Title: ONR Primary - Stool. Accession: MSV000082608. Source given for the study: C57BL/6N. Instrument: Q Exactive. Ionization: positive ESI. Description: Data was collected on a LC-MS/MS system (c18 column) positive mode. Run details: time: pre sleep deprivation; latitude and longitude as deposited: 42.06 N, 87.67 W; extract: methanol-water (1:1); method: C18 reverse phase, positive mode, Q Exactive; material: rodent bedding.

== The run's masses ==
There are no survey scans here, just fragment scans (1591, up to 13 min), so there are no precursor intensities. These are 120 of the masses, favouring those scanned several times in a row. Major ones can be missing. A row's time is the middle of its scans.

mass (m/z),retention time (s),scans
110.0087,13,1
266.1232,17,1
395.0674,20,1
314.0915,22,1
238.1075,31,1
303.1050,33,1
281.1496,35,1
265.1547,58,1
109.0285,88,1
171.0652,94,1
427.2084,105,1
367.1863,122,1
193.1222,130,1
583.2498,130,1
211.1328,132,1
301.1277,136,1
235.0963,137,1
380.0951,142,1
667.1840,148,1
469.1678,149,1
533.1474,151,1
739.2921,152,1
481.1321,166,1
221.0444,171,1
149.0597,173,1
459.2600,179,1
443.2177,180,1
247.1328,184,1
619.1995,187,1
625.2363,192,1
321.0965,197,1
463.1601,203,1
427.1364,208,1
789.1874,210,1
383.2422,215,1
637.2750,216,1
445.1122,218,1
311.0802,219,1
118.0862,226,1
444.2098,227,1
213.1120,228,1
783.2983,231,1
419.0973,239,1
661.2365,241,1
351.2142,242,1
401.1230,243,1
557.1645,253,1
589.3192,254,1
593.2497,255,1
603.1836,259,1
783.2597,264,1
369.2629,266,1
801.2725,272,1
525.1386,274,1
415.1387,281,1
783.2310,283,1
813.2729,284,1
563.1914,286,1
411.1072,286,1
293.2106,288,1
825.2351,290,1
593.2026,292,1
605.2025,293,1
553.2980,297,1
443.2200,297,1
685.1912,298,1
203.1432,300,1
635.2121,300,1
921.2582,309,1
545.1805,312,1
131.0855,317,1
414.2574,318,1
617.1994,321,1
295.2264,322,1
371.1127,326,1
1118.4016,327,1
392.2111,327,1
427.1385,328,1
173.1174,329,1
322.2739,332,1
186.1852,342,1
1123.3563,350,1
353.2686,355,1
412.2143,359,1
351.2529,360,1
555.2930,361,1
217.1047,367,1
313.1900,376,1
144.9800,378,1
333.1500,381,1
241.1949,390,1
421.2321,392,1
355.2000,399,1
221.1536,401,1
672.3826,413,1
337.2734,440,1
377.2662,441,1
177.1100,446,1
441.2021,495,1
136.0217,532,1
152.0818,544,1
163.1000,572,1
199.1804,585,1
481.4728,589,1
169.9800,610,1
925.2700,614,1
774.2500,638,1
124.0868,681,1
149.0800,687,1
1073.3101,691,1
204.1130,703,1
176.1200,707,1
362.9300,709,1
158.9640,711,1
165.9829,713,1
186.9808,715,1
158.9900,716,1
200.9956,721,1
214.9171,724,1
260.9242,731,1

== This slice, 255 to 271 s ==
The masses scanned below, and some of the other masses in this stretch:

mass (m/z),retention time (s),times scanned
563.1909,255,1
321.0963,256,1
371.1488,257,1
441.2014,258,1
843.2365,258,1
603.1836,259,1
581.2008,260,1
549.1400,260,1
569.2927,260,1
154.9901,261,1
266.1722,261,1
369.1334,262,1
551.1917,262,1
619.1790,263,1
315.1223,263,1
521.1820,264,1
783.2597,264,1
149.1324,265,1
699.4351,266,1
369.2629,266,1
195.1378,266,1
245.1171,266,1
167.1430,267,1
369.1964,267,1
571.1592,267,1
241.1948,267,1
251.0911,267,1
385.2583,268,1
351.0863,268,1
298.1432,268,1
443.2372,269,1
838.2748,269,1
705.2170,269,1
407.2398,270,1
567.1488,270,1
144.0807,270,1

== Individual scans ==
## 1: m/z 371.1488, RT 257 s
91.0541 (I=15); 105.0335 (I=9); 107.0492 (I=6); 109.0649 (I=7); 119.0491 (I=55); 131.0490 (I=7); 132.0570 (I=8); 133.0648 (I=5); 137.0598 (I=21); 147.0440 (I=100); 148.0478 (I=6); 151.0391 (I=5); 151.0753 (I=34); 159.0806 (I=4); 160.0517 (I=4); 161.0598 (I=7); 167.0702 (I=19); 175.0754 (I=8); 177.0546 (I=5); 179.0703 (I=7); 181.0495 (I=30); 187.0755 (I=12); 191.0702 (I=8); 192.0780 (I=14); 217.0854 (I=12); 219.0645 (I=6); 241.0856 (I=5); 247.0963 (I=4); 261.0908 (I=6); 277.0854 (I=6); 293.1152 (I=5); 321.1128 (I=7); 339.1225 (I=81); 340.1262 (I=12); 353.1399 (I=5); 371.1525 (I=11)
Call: Ion formula probably C21H23O6+. The call may need more than this one scan. Confidence 0.69.
Peak formulas, by exact mass:
m/z 91.0541 C7H7+
m/z 105.0335 C7H5O+
m/z 107.0492 C7H7O+
m/z 109.0649 C7H9O+
m/z 119.0491 C8H7O+
m/z 131.0490 C9H7O+
m/z 133.0648 C9H9O+
m/z 137.0598 C8H9O2+
m/z 147.0440 C9H7O2+
m/z 151.0391 C8H7O3+
m/z 151.0753 C9H11O2+
m/z 159.0806 C11H11O+
m/z 161.0598 C10H9O2+
m/z 167.0702 C9H11O3+
m/z 175.0754 C11H11O2+
m/z 177.0546 C10H9O3+
m/z 179.0703 C10H11O3+
m/z 181.0495 C9H9O4+
m/z 187.0755 C12H11O2+
m/z 191.0702 C11H11O3+
m/z 192.0780 C11H12O3+•
m/z 217.0854 C13H13O3+
m/z 219.0645 C12H11O4+
m/z 241.0856 C15H13O3+
m/z 247.0963 C14H15O4+
m/z 261.0908 C18H13O2+
m/z 277.0854 C18H13O3+
m/z 321.1128 C20H17O4+
m/z 339.1225 C20H19O5+
m/z 353.1399 C21H21O5+
m/z 371.1525 C21H23O6+ (precursor)

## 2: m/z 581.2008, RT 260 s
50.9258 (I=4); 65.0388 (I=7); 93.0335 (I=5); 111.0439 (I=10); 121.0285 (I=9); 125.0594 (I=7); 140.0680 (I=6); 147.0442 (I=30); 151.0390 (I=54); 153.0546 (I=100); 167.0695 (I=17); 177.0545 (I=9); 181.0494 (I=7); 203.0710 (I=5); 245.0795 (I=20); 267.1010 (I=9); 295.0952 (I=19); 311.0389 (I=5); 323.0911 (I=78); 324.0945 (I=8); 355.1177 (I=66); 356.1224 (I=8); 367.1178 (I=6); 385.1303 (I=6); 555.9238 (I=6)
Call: Ion formula probably C31H33O11+. This scan alone may not settle the call. Confidence 0.77.
Peak formulas, by exact mass:
m/z 65.0388 C5H5+
m/z 93.0335 C6H5O+
m/z 111.0439 C6H7O2+
m/z 121.0285 C7H5O2+
m/z 125.0594 C7H9O2+
m/z 147.0442 C9H7O2+
m/z 151.0390 C8H7O3+
m/z 153.0546 C8H9O3+
m/z 167.0695 C9H11O3+
m/z 177.0545 C10H9O3+
m/z 181.0494 C9H9O4+
m/z 203.0710 C12H11O3+
m/z 267.1010 C17H15O3+
m/z 295.0952 C18H15O4+
m/z 311.0389 C13H11O9+
m/z 323.0911 C19H15O5+
m/z 355.1177 C20H19O6+
m/z 367.1178 C21H19O6+

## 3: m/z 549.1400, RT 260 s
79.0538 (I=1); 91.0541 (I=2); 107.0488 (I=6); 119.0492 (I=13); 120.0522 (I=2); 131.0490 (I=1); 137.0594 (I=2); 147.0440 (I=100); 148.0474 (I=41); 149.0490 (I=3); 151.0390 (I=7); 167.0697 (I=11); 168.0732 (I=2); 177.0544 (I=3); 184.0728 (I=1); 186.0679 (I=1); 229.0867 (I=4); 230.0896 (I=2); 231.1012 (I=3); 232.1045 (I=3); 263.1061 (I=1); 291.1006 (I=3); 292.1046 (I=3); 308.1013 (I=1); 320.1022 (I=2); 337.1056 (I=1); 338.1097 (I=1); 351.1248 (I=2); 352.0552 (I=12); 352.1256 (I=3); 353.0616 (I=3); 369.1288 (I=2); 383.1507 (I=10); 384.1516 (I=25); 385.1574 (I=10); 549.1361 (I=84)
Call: Ranked ion formulas (unconfirmed): C21H29N2O13S+ 0.12.

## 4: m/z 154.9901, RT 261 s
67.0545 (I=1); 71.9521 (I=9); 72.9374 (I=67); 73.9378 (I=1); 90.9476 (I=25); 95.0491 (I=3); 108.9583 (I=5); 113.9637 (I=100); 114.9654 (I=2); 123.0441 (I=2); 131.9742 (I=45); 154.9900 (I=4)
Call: Reads as inorganic or metal-containing ion. Confidence 0.80.

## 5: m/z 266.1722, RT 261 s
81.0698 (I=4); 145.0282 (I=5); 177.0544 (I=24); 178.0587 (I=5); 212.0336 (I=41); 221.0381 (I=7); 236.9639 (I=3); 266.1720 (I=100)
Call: The ion is C13H25NNaO3+. Another ion of the same compound would help confirm this.

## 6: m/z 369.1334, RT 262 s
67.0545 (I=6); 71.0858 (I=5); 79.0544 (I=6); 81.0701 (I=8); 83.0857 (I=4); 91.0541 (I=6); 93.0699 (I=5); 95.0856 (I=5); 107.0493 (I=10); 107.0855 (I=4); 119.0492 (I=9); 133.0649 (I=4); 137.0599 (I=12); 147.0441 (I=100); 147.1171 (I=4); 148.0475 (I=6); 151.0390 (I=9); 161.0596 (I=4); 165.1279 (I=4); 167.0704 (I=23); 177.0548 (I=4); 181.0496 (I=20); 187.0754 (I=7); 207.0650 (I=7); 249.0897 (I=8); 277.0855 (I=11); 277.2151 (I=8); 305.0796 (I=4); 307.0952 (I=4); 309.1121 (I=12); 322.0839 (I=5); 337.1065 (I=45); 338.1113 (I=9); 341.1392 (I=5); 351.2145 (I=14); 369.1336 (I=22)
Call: Ion formula probably C21H21O6+. Confidence 0.78.
Peak formulas, by exact mass:
m/z 67.0545 C5H7+
m/z 71.0858 C5H11+
m/z 79.0544 C6H7+
m/z 81.0701 C6H9+
m/z 83.0857 C6H11+
m/z 91.0541 C7H7+
m/z 93.0699 C7H9+
m/z 95.0856 C7H11+
m/z 107.0493 C7H7O+
m/z 119.0492 C8H7O+
m/z 133.0649 C9H9O+
m/z 137.0599 C8H9O2+
m/z 147.0441 C9H7O2+
m/z 147.1171 C11H15+
m/z 151.0390 C8H7O3+
m/z 161.0596 C10H9O2+
m/z 167.0704 C9H11O3+
m/z 181.0496 C9H9O4+
m/z 187.0754 C12H11O2+
m/z 207.0650 C11H11O4+
m/z 277.0855 C18H13O3+
m/z 305.0796 C19H13O4+
m/z 307.0952 C19H15O4+
m/z 309.1121 C19H17O4+
m/z 337.1065 C20H17O5+
m/z 341.1392 C20H21O5+
m/z 369.1336 C21H21O6+ (precursor)

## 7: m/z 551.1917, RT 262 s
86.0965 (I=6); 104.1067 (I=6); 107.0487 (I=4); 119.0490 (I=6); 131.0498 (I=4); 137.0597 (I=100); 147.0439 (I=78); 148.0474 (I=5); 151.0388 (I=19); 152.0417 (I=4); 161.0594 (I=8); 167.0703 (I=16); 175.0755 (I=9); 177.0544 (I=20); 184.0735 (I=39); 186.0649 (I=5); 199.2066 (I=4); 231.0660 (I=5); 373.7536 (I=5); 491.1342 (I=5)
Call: By mass alone: 104.1067 C5H14NO+, 86.0965 C5H12N+.

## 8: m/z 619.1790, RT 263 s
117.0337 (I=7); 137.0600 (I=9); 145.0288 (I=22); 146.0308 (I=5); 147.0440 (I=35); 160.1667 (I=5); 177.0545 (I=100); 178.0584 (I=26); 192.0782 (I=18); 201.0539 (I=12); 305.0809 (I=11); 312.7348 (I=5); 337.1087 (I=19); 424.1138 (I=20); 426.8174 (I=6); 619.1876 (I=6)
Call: Ion formula probably C31H32NaO12+. Another ion of the same compound would help confirm this. Confidence 0.88.
Peak formulas, by exact mass:
m/z 117.0337 C8H5O+
m/z 137.0600 C8H9O2+
m/z 145.0288 C9H5O2+
m/z 147.0440 C9H7O2+
m/z 177.0545 C10H9O3+
m/z 192.0782 C11H12O3+•
m/z 201.0539 C12H9O3+
m/z 305.0809 C19H13O4+

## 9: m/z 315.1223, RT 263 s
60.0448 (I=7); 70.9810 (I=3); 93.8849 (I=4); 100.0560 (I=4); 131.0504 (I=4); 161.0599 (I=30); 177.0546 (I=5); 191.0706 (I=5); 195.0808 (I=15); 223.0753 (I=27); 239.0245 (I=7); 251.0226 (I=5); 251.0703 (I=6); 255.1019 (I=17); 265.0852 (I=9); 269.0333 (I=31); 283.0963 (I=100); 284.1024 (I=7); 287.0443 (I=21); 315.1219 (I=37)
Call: Precursor loses CH4O to 283.0963, C2H4O2 to 255.1019. By mass alone: 60.0448 C2H6NO+.

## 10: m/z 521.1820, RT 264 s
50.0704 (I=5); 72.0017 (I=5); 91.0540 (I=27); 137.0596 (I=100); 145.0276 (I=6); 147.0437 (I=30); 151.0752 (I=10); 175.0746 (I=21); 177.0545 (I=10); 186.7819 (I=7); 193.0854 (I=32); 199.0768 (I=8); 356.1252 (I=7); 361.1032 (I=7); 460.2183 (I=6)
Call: C29H29O9+; most likely C29H28O9 as [M+H]+. No structure assigned. This scan alone may not settle the call. Confidence 0.82.
Peak formulas, by exact mass:
m/z 91.0540 C7H7+
m/z 137.0596 C8H9O2+
m/z 145.0276 C9H5O2+
m/z 147.0437 C9H7O2+
m/z 151.0752 C9H11O2+
m/z 175.0746 C11H11O2+
m/z 177.0545 C10H9O3+
m/z 193.0854 C11H13O3+

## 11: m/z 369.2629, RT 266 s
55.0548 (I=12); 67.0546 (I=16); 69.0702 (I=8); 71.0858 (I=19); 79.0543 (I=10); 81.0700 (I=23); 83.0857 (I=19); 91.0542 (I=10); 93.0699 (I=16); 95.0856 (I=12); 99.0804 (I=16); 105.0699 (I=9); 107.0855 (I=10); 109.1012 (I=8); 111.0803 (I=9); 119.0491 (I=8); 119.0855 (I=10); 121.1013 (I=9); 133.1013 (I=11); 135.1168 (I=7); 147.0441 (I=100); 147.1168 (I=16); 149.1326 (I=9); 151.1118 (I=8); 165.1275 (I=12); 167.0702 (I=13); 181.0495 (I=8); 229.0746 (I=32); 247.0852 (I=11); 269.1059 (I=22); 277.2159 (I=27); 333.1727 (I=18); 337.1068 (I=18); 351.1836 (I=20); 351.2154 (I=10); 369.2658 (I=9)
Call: Ion formula probably C21H37O5+. Confidence 0.70.
Peak formulas, by exact mass:
m/z 55.0548 C4H7+
m/z 67.0546 C5H7+
m/z 69.0702 C5H9+
m/z 71.0858 C5H11+
m/z 79.0543 C6H7+
m/z 81.0700 C6H9+
m/z 83.0857 C6H11+
m/z 91.0542 C7H7+
m/z 93.0699 C7H9+
m/z 95.0856 C7H11+
m/z 99.0804 C6H11O+
m/z 105.0699 C8H9+
m/z 107.0855 C8H11+
m/z 109.1012 C8H13+
m/z 111.0803 C7H11O+
m/z 119.0491 C8H7O+
m/z 119.0855 C9H11+
m/z 121.1013 C9H13+
m/z 133.1013 C10H13+
m/z 135.1168 C10H15+
m/z 147.0441 C9H7O2+
m/z 147.1168 C11H15+
m/z 149.1326 C11H17+
m/z 151.1118 C10H15O+
m/z 165.1275 C11H17O+
m/z 167.0702 C9H11O3+
m/z 181.0495 C9H9O4+
m/z 277.2159 C18H29O2+
m/z 369.2658 C21H37O5+ (precursor)

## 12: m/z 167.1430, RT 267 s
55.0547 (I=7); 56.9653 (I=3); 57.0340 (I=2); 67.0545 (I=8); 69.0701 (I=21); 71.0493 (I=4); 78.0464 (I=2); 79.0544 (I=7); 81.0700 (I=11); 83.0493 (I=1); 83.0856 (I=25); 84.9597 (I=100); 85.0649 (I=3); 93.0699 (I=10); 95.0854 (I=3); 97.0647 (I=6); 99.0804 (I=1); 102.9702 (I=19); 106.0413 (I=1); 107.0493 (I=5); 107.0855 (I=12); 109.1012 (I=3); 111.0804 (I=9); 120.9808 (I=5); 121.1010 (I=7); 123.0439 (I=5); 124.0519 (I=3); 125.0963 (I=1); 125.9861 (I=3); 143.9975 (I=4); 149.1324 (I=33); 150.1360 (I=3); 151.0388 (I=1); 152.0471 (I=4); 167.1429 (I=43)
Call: The ion is C11H19O+.

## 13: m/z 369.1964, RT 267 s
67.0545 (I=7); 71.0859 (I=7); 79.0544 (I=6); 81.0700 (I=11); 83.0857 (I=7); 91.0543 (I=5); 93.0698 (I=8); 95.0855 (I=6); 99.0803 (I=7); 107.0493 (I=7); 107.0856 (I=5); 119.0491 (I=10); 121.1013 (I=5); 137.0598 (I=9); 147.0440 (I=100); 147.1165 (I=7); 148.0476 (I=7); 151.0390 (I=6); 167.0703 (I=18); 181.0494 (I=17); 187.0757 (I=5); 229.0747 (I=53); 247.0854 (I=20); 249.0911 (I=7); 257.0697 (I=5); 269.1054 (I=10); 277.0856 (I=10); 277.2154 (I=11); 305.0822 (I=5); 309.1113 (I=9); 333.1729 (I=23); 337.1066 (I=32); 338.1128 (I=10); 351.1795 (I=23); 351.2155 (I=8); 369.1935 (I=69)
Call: By mass alone: 147.1165 C11H15+, 107.0856 C8H11+, 107.0493 C7H7O+, 99.0803 C6H11O+, 95.0855 C7H11+, 93.0698 C7H9+, 91.0543 C7H7+, 83.0857 C6H11+, 81.0700 C6H9+, 79.0544 C6H7+, 71.0859 C5H11+, 67.0545 C5H7+.

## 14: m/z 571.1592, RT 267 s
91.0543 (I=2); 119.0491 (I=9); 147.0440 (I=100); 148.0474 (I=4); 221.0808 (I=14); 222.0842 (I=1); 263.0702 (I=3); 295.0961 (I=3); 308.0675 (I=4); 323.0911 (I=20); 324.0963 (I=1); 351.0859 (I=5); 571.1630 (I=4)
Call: Ion formula probably C32H27O10+. Confidence 0.79.
Peak formulas, by exact mass:
m/z 119.0491 C8H7O+
m/z 147.0440 C9H7O2+
m/z 221.0808 C12H13O4+
m/z 323.0911 C19H15O5+
m/z 351.0859 C20H15O6+
m/z 571.1630 C32H27O10+ (precursor)

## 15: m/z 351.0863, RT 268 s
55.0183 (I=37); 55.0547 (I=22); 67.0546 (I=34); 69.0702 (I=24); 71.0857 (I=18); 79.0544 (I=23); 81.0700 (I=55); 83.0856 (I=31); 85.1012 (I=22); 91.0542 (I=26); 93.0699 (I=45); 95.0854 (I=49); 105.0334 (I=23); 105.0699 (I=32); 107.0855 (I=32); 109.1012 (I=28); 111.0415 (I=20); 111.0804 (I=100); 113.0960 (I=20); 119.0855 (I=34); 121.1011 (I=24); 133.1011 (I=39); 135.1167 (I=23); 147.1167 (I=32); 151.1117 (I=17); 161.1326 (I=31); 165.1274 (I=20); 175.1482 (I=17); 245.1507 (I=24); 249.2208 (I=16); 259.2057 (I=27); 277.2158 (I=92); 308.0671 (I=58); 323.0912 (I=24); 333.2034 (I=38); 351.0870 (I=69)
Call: Ion formula probably C20H15O6+. This scan alone may not settle the call.

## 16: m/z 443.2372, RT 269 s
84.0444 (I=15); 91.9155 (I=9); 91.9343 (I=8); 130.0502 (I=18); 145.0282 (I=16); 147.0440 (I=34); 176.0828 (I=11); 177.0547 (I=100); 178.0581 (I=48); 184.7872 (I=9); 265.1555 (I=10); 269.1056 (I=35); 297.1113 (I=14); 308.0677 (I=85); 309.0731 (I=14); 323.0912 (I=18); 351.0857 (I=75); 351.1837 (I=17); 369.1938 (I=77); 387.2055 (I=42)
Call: By mass alone: 130.0502 C5H8NO3+, 84.0444 C4H6NO+.

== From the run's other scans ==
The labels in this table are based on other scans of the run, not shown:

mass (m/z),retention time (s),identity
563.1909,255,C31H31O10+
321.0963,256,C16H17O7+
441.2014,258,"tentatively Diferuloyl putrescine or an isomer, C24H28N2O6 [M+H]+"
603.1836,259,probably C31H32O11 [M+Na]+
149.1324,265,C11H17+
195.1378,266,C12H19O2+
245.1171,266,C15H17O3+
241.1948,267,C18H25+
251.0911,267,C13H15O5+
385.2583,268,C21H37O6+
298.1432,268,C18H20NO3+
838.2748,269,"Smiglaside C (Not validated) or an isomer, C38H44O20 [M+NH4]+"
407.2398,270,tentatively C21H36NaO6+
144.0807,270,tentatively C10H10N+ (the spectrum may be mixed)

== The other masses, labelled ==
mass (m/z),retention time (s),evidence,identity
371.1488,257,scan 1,tentatively C21H23O6+
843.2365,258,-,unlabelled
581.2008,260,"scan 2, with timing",probably [M+H]+ of the molecule that gives 603.1836 (C31H32O11)
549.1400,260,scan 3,unlabelled
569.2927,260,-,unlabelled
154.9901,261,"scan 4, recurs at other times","probably an inorganic or metal-containing ion (perhaps background, or a peak's tail)"
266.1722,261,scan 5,probably C13H25NNaO3+
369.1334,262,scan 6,tentatively C21H21O6+
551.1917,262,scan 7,unlabelled
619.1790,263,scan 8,tentatively C31H32NaO12+
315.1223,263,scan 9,unlabelled
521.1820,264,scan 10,probably C29H28O9 [M+H]+
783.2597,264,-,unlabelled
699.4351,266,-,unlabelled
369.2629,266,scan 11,tentatively C21H37O5+
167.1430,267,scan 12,probably C11H19O+
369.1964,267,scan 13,unlabelled
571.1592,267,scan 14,tentatively C32H27O10+
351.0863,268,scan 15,tentatively C20H15O6+
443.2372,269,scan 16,unlabelled
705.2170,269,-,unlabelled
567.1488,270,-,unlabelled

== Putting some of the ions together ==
- At 259 s, 2 masses probably come from one molecule, C31H32O11: 603.1836 [M+Na]+ and 581.2008 [M+H]+.